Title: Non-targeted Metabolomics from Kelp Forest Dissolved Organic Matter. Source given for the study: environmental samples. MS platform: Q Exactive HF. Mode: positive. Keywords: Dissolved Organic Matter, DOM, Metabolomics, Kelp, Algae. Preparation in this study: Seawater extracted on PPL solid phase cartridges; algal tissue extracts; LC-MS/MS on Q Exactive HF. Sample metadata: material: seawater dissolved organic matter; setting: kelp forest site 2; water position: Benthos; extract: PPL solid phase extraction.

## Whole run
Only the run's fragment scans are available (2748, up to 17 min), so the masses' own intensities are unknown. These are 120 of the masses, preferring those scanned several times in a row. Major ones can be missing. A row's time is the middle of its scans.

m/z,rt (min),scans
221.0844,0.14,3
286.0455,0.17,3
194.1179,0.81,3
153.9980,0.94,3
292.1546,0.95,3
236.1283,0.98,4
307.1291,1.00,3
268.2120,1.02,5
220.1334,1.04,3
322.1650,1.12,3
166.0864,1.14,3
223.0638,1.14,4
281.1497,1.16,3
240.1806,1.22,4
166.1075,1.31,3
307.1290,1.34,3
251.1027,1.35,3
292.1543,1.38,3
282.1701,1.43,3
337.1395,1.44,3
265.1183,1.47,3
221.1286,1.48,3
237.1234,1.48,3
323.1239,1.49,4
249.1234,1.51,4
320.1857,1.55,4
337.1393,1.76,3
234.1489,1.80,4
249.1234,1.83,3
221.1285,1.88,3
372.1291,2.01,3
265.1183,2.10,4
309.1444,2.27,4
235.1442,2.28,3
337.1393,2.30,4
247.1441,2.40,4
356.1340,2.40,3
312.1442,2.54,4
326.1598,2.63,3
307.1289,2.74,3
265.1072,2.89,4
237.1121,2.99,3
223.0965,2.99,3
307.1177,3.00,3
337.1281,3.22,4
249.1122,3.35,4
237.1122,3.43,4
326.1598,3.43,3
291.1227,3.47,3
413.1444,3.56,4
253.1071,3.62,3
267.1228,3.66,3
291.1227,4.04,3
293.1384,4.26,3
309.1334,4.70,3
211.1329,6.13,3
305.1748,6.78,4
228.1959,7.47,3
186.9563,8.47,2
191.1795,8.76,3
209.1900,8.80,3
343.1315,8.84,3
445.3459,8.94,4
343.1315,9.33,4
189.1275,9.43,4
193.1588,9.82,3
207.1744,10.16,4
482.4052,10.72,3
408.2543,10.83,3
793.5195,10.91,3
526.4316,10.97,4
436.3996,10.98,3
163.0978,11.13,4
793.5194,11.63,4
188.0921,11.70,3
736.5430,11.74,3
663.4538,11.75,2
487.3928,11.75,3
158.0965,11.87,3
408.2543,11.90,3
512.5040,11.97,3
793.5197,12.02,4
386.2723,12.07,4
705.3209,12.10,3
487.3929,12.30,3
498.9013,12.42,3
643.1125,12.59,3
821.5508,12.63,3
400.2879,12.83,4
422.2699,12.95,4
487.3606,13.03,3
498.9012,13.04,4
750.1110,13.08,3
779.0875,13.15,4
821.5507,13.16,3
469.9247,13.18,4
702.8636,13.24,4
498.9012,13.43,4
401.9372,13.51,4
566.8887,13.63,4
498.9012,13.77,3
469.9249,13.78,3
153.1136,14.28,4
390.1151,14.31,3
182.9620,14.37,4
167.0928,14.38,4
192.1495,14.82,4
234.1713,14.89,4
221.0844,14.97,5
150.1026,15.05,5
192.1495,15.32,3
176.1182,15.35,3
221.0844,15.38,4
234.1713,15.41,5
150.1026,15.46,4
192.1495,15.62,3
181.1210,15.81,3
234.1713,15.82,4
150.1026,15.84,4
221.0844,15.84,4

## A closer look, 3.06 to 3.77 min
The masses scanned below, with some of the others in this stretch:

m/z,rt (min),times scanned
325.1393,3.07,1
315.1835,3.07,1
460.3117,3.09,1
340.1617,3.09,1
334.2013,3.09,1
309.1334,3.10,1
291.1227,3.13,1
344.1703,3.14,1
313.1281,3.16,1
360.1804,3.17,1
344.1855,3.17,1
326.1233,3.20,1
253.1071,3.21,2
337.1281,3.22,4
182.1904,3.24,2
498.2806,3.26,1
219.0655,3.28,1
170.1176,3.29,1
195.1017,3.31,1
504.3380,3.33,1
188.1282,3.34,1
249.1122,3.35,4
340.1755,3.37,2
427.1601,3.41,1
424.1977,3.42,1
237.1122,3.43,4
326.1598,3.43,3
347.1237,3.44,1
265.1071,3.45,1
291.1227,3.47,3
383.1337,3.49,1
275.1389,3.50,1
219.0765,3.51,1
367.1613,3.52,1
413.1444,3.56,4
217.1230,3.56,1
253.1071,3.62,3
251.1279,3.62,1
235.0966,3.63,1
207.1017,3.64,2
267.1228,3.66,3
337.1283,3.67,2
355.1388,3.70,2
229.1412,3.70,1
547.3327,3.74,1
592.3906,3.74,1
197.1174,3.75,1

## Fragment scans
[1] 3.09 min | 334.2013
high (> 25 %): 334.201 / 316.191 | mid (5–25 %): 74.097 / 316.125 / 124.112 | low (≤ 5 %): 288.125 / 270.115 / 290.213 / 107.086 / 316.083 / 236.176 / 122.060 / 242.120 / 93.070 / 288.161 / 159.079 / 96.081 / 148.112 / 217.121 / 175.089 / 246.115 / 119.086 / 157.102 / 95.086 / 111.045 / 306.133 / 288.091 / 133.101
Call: Ion C19H28NO4+, likely [M+H]+ of C19H27NO4; structure open. Confidence 0.71.
Fragment ions: 74.097 C4H12N+; 93.070 C7H9+; 95.086 C7H11+; 96.081 C6H10N+; 107.086 C8H11+; 119.086 C9H11+; 122.060 C7H8NO+; 124.112 C8H14N+; 148.112 C10H14N+ (loss of C9H14O4); 157.102 C12H13+ (loss of C7H15NO4); 288.161 C17H22NO3+ (loss of C2H6O); 290.213 C18H28NO2+ (loss of CO2); 316.191 C19H26NO3+ (loss of H2O); 334.201 C19H28NO4+ precursor

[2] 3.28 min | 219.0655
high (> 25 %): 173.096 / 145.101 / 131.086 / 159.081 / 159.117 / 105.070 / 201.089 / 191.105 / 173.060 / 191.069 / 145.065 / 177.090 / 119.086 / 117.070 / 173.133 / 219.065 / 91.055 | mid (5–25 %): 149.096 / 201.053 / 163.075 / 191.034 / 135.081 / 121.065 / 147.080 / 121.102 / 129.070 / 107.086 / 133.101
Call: Tentative composition C12H11O4+.

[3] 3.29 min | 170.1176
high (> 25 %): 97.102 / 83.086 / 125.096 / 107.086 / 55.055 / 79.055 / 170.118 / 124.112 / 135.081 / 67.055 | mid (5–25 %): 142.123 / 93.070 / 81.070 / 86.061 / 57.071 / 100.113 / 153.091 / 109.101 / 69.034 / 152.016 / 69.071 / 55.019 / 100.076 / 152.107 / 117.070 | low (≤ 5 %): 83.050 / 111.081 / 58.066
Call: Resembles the [M+H-H2O]+ spectrum of Azelaic acid (O=C(O)CCCCCCCC(=O)O, m/z 171.1016); the precursor differs by +HN -O. (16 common, 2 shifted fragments) Ion formula C9H16NO2+. Treat the relationship as a lead only.
Fragment ions: 55.019 C3H3O+ (loss of C6H13NO); 55.055 C4H7+ (loss of C5H9NO2); 58.066 C3H8N+ (loss of C6H8O2); 67.055 C5H7+ (loss of C4H9NO2); 69.034 C4H5O+ (loss of C5H11NO); 69.071 C5H9+ (loss of C4H7NO2); 79.055 C6H7+ (loss of C3H9NO2); 81.070 C6H9+ (loss of C3H7NO2); 83.050 C5H7O+ (loss of C4H9NO); 83.086 C6H11+ (loss of C3H5NO2); 86.061 C4H8NO+ (loss of C5H8O); 93.070 C7H9+ (loss of C2H7NO2); 97.102 C7H13+ (loss of C2H3NO2); 100.113 C6H14N+ (loss of C3H2O2); 107.086 C8H11+ (loss of CH5NO2); 111.081 C7H11O+ (loss of C2H5NO); 124.112 C8H14N+ (loss of CH2O2); 125.096 C8H13O+ (loss of CH3NO); 135.081 C9H11O+ (loss of H2O + NH3); 170.118 C9H16NO2+ precursor

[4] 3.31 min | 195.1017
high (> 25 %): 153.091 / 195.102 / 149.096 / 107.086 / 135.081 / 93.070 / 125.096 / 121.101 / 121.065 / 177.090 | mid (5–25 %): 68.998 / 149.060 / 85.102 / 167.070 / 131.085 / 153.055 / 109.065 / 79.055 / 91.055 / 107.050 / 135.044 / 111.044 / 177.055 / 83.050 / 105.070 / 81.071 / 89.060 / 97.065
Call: Composition C11H15O3+; not identified further. Confidence 1.00.
Fragment ions: 68.998 C3HO2+ (loss of C8H14O); 79.055 C6H7+ (loss of C5H8O3); 81.071 C6H9+ (loss of C5H6O3); 83.050 C5H7O+ (loss of C6H8O2); 91.055 C7H7+ (loss of C4H8O3); 93.070 C7H9+ (loss of C4H6O3); 97.065 C6H9O+ (loss of C5H6O2); 105.070 C8H9+ (loss of C3H6O3); 107.050 C7H7O+ (loss of C4H8O2); 107.086 C8H11+ (loss of C3H4O3); 109.065 C7H9O+ (loss of C4H6O2); 111.044 C6H7O2+ (loss of C5H8O); 121.065 C8H9O+ (loss of C3H6O2); 121.101 C9H13+ (loss of C2H2O3); 125.096 C8H13O+ (loss of C3H2O2); 131.085 C10H11+ (loss of CH2O2 + H2O); 135.044 C8H7O2+ (loss of C3H8O); 135.081 C9H11O+ (loss of C2H4O2); 149.060 C9H9O2+ (loss of C2H6O); 149.096 C10H13O+ (loss of CH2O2); 153.055 C8H9O3+ (loss of C3H6); 153.091 C9H13O2+ (loss of C2H2O); 167.070 C9H11O3+ (loss of C2H4); 195.102 C11H15O3+ precursor

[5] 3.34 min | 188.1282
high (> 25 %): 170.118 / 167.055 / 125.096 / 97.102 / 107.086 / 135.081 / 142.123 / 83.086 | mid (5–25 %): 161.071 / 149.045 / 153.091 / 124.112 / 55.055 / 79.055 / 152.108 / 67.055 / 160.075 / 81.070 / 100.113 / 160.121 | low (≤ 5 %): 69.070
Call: Composition C9H18NO3+; not identified further. Confidence 0.98.
Chance of each structure for C9H17NO3 [M+H]+: 9-amino-9-oxononanoic acid, NC(=O)CCCCCCCC(=O)O (0.15); none of these (0.85)
Fragment ions: 55.055 C4H7+ (loss of C5H11NO3); 67.055 C5H7+ (loss of C4H11NO3); 69.070 C5H9+ (loss of C4H9NO3); 79.055 C6H7+; 81.070 C6H9+ (loss of C3H9NO3); 83.086 C6H11+ (loss of C3H7NO3); 97.102 C7H13+ (loss of C2H5NO3); 100.113 C6H14N+ (loss of C3H4O3); 107.086 C8H11+; 124.112 C8H14N+ (loss of CH2O2 + H2O); 125.096 C8H13O+ (loss of CH5NO2); 135.081 C9H11O+ (loss of 2 H2O + NH3); 142.123 C8H16NO+ (loss of CH2O2); 152.108 C9H14NO+ (loss of 2 H2O); 153.091 C9H13O2+ (loss of H2O + NH3); 170.118 C9H16NO2+ (loss of H2O)

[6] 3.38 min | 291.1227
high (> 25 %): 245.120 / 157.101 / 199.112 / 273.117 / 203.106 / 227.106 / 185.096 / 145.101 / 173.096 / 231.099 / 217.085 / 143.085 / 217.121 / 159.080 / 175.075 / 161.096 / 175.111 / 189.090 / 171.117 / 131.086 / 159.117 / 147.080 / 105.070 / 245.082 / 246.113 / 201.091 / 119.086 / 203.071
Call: Mass differences fit C2H6O to 245.082, C5H8O4 to 159.080. By mass alone: 161.096 C11H13O+, 157.101 C12H13+, 147.080 C10H11O+, 145.101 C11H13+, 143.085 C11H11+, 131.086 C10H11+, 119.086 C9H11+, 105.070 C8H9+.

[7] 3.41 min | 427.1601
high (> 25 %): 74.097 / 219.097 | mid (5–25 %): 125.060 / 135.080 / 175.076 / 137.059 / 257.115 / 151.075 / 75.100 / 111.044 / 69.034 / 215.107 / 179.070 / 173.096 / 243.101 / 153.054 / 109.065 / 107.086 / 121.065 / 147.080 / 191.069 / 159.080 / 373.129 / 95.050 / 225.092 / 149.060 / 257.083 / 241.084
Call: Tentative composition C20H27O10+. Confidence 0.59.
Fragment ions: 69.034 C4H5O+; 95.050 C6H7O+; 107.086 C8H11+; 109.065 C7H9O+; 111.044 C6H7O2+; 121.065 C8H9O+; 125.060 C7H9O2+; 135.080 C9H11O+; 137.059 C8H9O2+; 147.080 C10H11O+; 149.060 C9H9O2+; 151.075 C9H11O2+; 153.054 C8H9O3+; 159.080 C11H11O+; 173.096 C12H13O+; 175.076 C11H11O2+; 179.070 C10H11O3+; 215.107 C14H15O2+; 225.092 C15H13O2+; 243.101 C15H15O3+ (loss of C5H12O7); 373.129 C20H21O7+ (loss of 3 H2O)

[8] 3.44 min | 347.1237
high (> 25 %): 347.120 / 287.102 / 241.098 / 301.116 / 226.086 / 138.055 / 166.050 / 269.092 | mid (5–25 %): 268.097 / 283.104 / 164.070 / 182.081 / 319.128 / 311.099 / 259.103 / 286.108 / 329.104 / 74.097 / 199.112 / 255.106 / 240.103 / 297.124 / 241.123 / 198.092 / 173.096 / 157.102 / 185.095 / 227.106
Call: By mass alone: 166.050 C8H8NO3+, 157.102 C12H13+, 138.055 C7H8NO2+.

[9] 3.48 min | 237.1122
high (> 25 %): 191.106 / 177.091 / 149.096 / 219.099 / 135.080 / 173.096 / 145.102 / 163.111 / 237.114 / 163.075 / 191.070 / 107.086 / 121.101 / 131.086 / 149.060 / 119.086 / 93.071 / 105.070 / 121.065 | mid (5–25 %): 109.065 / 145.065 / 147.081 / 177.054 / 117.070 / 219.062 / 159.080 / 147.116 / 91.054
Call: Composition C13H17O4+; not identified further. Confidence 1.00.
Fragment ions: 91.054 C7H7+ (loss of C6H10O4); 93.071 C7H9+ (loss of C6H8O4); 105.070 C8H9+ (loss of C5H8O4); 107.086 C8H11+ (loss of C5H6O4); 109.065 C7H9O+ (loss of C6H8O3); 117.070 C9H9+ (loss of C4H8O4); 119.086 C9H11+ (loss of C4H6O4); 121.065 C8H9O+ (loss of C5H8O3); 121.101 C9H13+ (loss of C4H4O4); 131.086 C10H11+ (loss of C3H6O4); 135.080 C9H11O+ (loss of C4H6O3); 145.065 C10H9O+ (loss of C3H8O3); 145.102 C11H13+ (loss of C2H4O4); 147.081 C10H11O+ (loss of C3H6O3); 149.060 C9H9O2+ (loss of C4H8O2); 149.096 C10H13O+ (loss of C3H4O3); 163.075 C10H11O2+ (loss of C3H6O2); 163.111 C11H15O+ (loss of C2H2O3); 173.096 C12H13O+ (loss of CH2O2 + H2O); 177.091 C11H13O2+ (loss of C2H4O2); 191.070 C11H11O3+ (loss of C2H6O); 191.106 C12H15O2+ (loss of CH2O2); 237.114 C13H17O4+ precursor

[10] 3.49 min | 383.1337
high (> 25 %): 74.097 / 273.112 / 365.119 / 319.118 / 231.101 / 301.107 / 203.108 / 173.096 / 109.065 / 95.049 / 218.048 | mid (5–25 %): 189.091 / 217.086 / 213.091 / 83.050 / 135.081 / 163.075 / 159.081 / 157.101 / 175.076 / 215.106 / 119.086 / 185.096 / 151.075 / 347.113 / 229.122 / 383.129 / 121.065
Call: Ion C18H23O9+, likely [M+H]+ of C18H22O9; structure open. Confidence 0.93.
Fragment ions: 83.050 C5H7O+; 95.049 C6H7O+; 109.065 C7H9O+; 119.086 C9H11+; 121.065 C8H9O+; 135.081 C9H11O+; 151.075 C9H11O2+; 157.101 C12H13+; 159.081 C11H11O+; 163.075 C10H11O2+; 173.096 C12H13O+; 175.076 C11H11O2+; 185.096 C13H13O+ (loss of C5H10O8); 189.091 C12H13O2+ (loss of C6H10O7); 203.108 C13H15O2+ (loss of C5H8O7); 213.091 C14H13O2+ (loss of C4H10O7); 215.106 C14H15O2+ (loss of C4H8O7); 217.086 C13H13O3+ (loss of C5H10O6); 229.122 C15H17O2+ (loss of C3H6O7); 231.101 C14H15O3+ (loss of C4H8O6); 273.112 C16H17O4+ (loss of C2H6O5); 301.107 C17H17O5+; 319.118 C17H19O6+ (loss of CH2O2 + H2O); 347.113 C18H19O7+ (loss of 2 H2O)

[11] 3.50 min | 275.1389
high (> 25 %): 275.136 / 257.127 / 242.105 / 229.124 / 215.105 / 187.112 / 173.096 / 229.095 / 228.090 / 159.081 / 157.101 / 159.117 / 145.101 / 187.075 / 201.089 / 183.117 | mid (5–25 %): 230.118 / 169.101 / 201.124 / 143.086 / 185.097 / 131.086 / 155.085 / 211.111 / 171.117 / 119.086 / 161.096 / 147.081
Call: Mass differences fit CH3NO to 230.118. By mass alone: 171.117 C13H15+, 159.117 C12H15+, 159.081 C11H11O+, 145.101 C11H13+, 143.086 C11H11+, 131.086 C10H11+, 119.086 C9H11+.

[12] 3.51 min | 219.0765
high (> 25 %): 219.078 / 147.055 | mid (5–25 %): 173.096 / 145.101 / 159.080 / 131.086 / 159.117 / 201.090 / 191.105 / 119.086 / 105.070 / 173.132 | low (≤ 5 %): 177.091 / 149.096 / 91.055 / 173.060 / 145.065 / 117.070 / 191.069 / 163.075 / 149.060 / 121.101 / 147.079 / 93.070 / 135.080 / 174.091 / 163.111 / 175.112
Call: [M+H]+ of C11H10N2O3; a weak lead is O=C(O)CCn1cnc2ccccc2c1=O or something close to it. Confidence 0.52.
Chance of each structure for C11H10N2O3 [M+H]+: O=C(O)CCn1cnc2ccccc2c1=O (0.14); 2-(4-oxoquinazolin-3(4H)-yl)propanoic acid, CC(C(=O)O)n1cnc2ccccc2c1=O (0.03); none of these (0.83)
Fragment ions: 91.055 C7H7+ (loss of C4H4N2O3); 105.070 C8H9+ (loss of C3H2N2O3); 117.070 C9H9+ (loss of C2H2N2O3); 119.086 C9H11+ (loss of C2N2O3); 131.086 C10H11+ (loss of CN2O3); 145.065 C10H9O+ (loss of CH2N2O2); 147.055 C8H7N2O+ (loss of C3H4O2); 163.075 C10H11O2+ (loss of CN2O); 219.078 C11H11N2O3+ precursor

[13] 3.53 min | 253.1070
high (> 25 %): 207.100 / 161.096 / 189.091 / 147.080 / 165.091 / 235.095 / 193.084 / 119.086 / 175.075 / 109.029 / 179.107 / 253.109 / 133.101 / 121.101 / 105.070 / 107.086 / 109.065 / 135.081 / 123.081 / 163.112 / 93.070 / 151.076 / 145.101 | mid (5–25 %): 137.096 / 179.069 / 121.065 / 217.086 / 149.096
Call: Composition C13H17O5+; not identified further. Confidence 1.00.
Fragment ions: 93.070 C7H9+ (loss of C6H8O5); 105.070 C8H9+ (loss of C5H8O5); 107.086 C8H11+ (loss of C5H6O5); 109.029 C6H5O2+ (loss of C7H12O3); 109.065 C7H9O+ (loss of C6H8O4); 119.086 C9H11+ (loss of C4H6O5); 121.065 C8H9O+ (loss of C5H8O4); 121.101 C9H13+ (loss of C4H4O5); 123.081 C8H11O+ (loss of C5H6O4); 133.101 C10H13+ (loss of C3H4O5); 135.081 C9H11O+ (loss of C4H6O4); 137.096 C9H13O+ (loss of C4H4O4); 145.101 C11H13+ (loss of C2H4O5); 147.080 C10H11O+ (loss of C3H6O4); 149.096 C10H13O+ (loss of C3H4O4); 151.076 C9H11O2+ (loss of C4H6O3); 161.096 C11H13O+ (loss of C2H4O4); 163.112 C11H15O+ (loss of C2H2O4); 165.091 C10H13O2+ (loss of C3H4O3); 175.075 C11H11O2+ (loss of C2H6O3); 179.107 C11H15O2+ (loss of C2H2O3); 189.091 C12H13O2+ (loss of CH2O2 + H2O); 217.086 C13H13O3+ (loss of 2 H2O); 253.109 C13H17O5+ precursor

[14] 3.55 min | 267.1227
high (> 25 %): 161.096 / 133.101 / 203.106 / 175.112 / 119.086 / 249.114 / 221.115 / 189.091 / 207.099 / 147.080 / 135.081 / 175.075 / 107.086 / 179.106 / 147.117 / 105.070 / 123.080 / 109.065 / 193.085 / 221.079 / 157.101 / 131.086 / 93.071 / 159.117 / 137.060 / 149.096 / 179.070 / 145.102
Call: Ion C14H19O5+, likely [M+H]+ of C14H18O5; structure open. Confidence 0.88.
Chance of each structure for C14H18O5 [M+H]+: CC1C(=O)OC2C(=O)C3(CCC(=O)O3)C(C)CCC12 (0.18); none of these (0.82)
Fragment ions: 93.071 C7H9+ (loss of C7H10O5); 105.070 C8H9+ (loss of C6H10O5); 107.086 C8H11+ (loss of C6H8O5); 109.065 C7H9O+ (loss of C7H10O4); 119.086 C9H11+ (loss of C5H8O5); 123.080 C8H11O+ (loss of C6H8O4); 131.086 C10H11+ (loss of C4H8O5); 133.101 C10H13+ (loss of C4H6O5); 135.081 C9H11O+ (loss of C5H8O4); 137.060 C8H9O2+ (loss of C6H10O3); 145.102 C11H13+ (loss of C3H6O5); 147.080 C10H11O+ (loss of C4H8O4); 147.117 C11H15+ (loss of C3H4O5); 149.096 C10H13O+ (loss of C4H6O4); 157.101 C12H13+ (loss of C2H6O5); 159.117 C12H15+ (loss of C2H4O5); 161.096 C11H13O+ (loss of C3H6O4); 175.075 C11H11O2+ (loss of C3H8O3); 175.112 C12H15O+ (loss of C2H4O4); 179.070 C10H11O3+ (loss of C4H8O2); 189.091 C12H13O2+ (loss of C2H6O3); 203.106 C13H15O2+ (loss of CH2O2 + H2O); 249.114 C14H17O4+ (loss of H2O)

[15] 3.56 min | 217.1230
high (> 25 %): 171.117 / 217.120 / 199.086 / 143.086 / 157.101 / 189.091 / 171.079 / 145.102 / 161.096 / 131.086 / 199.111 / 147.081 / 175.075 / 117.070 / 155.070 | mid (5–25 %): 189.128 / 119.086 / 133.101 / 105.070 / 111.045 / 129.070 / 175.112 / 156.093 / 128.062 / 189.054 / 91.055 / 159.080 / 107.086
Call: Mass differences fit CO to 189.128, C2H2O to 175.112, CH2O2 to 171.117, C2H4O2 to 157.101. By mass alone: 161.096 C11H13O+, 145.102 C11H13+, 143.086 C11H11+, 133.101 C10H13+, 131.086 C10H11+, 129.070 C10H9+, 119.086 C9H11+, 117.070 C9H9+, 111.045 C6H7O2+, 107.086 C8H11+, 105.070 C8H9+, 91.055 C7H7+. Possible markers: 91.055 (benzyl or tropylium).

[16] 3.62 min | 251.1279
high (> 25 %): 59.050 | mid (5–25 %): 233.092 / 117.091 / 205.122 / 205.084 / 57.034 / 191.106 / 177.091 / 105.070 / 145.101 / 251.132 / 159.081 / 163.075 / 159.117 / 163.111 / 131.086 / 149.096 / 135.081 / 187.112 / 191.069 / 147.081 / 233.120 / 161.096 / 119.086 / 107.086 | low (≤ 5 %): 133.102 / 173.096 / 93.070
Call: Ion C14H19O4+, likely [M+H]+ of C14H18O4; structure open. Confidence 0.78.
Fragment ions: 57.034 C3H5O+ (loss of C11H14O3); 59.050 C3H7O+ (loss of C11H12O3); 105.070 C8H9+ (loss of C6H10O4); 107.086 C8H11+ (loss of C6H8O4); 117.091 C6H13O2+ (loss of C8H6O2); 119.086 C9H11+ (loss of C5H8O4); 131.086 C10H11+ (loss of C4H8O4); 133.102 C10H13+ (loss of C4H6O4); 135.081 C9H11O+ (loss of C5H8O3); 145.101 C11H13+ (loss of C3H6O4); 147.081 C10H11O+ (loss of C4H8O3); 149.096 C10H13O+ (loss of C4H6O3); 159.081 C11H11O+ (loss of C3H8O3); 159.117 C12H15+ (loss of C2H4O4); 161.096 C11H13O+ (loss of C3H6O3); 163.075 C10H11O2+ (loss of C4H8O2); 173.096 C12H13O+ (loss of C2H6O3); 177.091 C11H13O2+ (loss of C3H6O2); 187.112 C13H15O+ (loss of CH2O2 + H2O); 191.106 C12H15O2+ (loss of C2H4O2)

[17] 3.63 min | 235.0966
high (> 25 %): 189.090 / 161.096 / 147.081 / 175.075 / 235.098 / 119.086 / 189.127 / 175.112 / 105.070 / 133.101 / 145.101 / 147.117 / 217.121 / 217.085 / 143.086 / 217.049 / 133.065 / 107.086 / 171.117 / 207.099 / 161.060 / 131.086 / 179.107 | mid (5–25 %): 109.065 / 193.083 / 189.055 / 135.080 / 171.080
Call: Composition C13H15O4+; not identified further. Confidence 0.99.
Fragment ions: 105.070 C8H9+ (loss of C5H6O4); 107.086 C8H11+ (loss of C5H4O4); 109.065 C7H9O+ (loss of C6H6O3); 119.086 C9H11+ (loss of C4H4O4); 131.086 C10H11+ (loss of C3H4O4); 133.065 C9H9O+ (loss of C4H6O3); 133.101 C10H13+ (loss of C3H2O4); 135.080 C9H11O+ (loss of C4H4O3); 143.086 C11H11+ (loss of C2H4O4); 145.101 C11H13+ (loss of C2H2O4); 147.081 C10H11O+ (loss of C3H4O3); 147.117 C11H15+ (loss of C2O4); 161.060 C10H9O2+ (loss of C3H6O2); 161.096 C11H13O+ (loss of C2H2O3); 171.080 C12H11O+ (loss of CH2O2 + H2O); 175.075 C11H11O2+ (loss of C2H4O2); 179.107 C11H15O2+ (loss of C2O2); 189.055 C11H9O3+ (loss of C2H6O); 235.098 C13H15O4+ precursor

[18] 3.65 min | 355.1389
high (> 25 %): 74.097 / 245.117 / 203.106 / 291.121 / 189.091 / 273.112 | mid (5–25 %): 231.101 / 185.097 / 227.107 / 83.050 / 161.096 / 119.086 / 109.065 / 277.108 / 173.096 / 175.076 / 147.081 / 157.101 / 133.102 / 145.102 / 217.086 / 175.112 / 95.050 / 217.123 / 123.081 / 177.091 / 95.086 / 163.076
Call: Ion C17H23O8+, likely [M+H]+ of C17H22O8; structure open. Confidence 0.94.
Fragment ions: 83.050 C5H7O+; 95.050 C6H7O+; 95.086 C7H11+; 109.065 C7H9O+; 119.086 C9H11+; 123.081 C8H11O+; 133.102 C10H13+; 145.102 C11H13+; 147.081 C10H11O+; 157.101 C12H13+ (loss of C5H10O8); 161.096 C11H13O+ (loss of C6H10O7); 163.076 C10H11O2+ (loss of C7H12O6); 173.096 C12H13O+ (loss of C5H10O7); 175.076 C11H11O2+ (loss of C6H12O6); 175.112 C12H15O+ (loss of C5H8O7); 177.091 C11H13O2+ (loss of C6H10O6); 185.097 C13H13O+ (loss of C4H10O7); 189.091 C12H13O2+ (loss of C5H10O6); 203.106 C13H15O2+ (loss of C4H8O6); 217.086 C13H13O3+ (loss of C4H10O5); 217.123 C14H17O2+ (loss of C3H6O6); 227.107 C15H15O2+; 231.101 C14H15O3+ (loss of C3H8O5); 245.117 C15H17O3+ (loss of C2H6O5); 273.112 C16H17O4+; 277.108 C15H17O5+ (loss of C2H6O3)

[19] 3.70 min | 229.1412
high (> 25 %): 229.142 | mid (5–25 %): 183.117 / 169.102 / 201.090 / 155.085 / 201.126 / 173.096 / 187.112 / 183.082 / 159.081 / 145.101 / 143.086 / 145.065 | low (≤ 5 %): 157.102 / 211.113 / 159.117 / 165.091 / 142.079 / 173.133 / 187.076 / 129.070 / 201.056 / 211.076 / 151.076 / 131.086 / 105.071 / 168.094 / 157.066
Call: Composition C10H22NaO4+; not identified further. This ion alone may not settle the call.

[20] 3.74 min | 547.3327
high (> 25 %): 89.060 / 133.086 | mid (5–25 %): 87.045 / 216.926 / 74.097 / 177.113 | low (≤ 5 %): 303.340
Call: [M+H]+ of C24H50O13, probably dodecaethylene glycol, OCCOCCOCCOCCOCCOCCOCCOCCOCCOCCOCCOCCO. Confidence 0.83. Likely class: Organooxygen compounds.
Chance of each structure for C24H50O13 [M+H]+: dodecaethylene glycol, OCCOCCOCCOCCOCCOCCOCCOCCOCCOCCOCCOCCO (0.83); none of these (0.17)
Fragment ions: 87.045 C4H7O2+; 89.060 C4H9O2+ (piece *CCOCCO); 133.086 C6H13O3+ (piece *CCOCCOCCO); 177.113 C8H17O4+ (piece *CCOCCOCCOCCO)

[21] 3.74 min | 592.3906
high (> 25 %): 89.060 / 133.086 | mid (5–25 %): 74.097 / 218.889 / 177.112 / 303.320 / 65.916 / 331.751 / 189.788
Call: Tentative composition C26H58NO13+. Confidence 0.90.
Fragment ions: 89.060 C4H9O2+; 133.086 C6H13O3+; 177.112 C8H17O4+

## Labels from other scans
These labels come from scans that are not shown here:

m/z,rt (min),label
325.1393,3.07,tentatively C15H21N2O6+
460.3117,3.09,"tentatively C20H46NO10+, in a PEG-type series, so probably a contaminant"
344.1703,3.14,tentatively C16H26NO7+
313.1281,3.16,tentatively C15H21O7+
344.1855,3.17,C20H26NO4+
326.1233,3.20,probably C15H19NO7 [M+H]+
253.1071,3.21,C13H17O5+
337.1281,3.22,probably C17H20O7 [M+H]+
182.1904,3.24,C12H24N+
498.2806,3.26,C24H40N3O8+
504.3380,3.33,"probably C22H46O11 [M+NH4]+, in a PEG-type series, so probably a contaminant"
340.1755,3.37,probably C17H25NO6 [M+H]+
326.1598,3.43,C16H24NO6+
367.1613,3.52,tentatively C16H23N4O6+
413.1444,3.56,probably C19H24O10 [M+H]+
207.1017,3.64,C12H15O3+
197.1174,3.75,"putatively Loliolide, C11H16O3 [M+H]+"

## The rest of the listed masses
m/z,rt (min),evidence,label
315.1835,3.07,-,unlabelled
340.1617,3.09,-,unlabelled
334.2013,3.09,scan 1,probably C19H27NO4 [M+H]+
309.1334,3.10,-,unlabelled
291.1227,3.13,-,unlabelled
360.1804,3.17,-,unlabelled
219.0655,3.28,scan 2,tentatively C12H11O4+
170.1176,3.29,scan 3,C9H16NO2+
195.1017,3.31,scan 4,C11H15O3+
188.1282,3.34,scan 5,C9H18NO3+
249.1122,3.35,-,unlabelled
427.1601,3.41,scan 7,tentatively C20H27O10+
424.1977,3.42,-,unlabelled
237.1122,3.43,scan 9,C13H17O4+
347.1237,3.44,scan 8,unlabelled
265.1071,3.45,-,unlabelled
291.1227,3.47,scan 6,unlabelled
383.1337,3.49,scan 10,probably C18H22O9 [M+H]+
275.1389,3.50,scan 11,unlabelled
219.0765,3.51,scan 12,"tentatively O=C(O)CCn1cnc2ccccc2c1=O or an isomer, C11H10N2O3 [M+H]+"
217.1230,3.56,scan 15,unlabelled
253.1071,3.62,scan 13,C13H17O5+
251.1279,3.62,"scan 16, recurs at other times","probably C14H18O4 [M+H]+ (perhaps background, or a peak's tail)"
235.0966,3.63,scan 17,C13H15O4+
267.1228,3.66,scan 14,probably C14H18O5 [M+H]+
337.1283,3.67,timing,probably [M+H-H2O]+ of the molecule that gives 355.1388 (C17H22O8)
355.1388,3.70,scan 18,probably C17H22O8 [M+H]+
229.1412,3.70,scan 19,probably C10H22NaO4+
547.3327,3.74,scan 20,"likely dodecaethylene glycol, C24H50O13 [M+H]+, usually a lab contaminant"
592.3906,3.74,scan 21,"tentatively C26H58NO13+, in a PEG-type series, so probably a contaminant"

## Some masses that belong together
- At 3.70 min, 2 masses probably come from one molecule, C17H22O8: 355.1388 [M+H]+ and 337.1283 [M+H-H2O]+.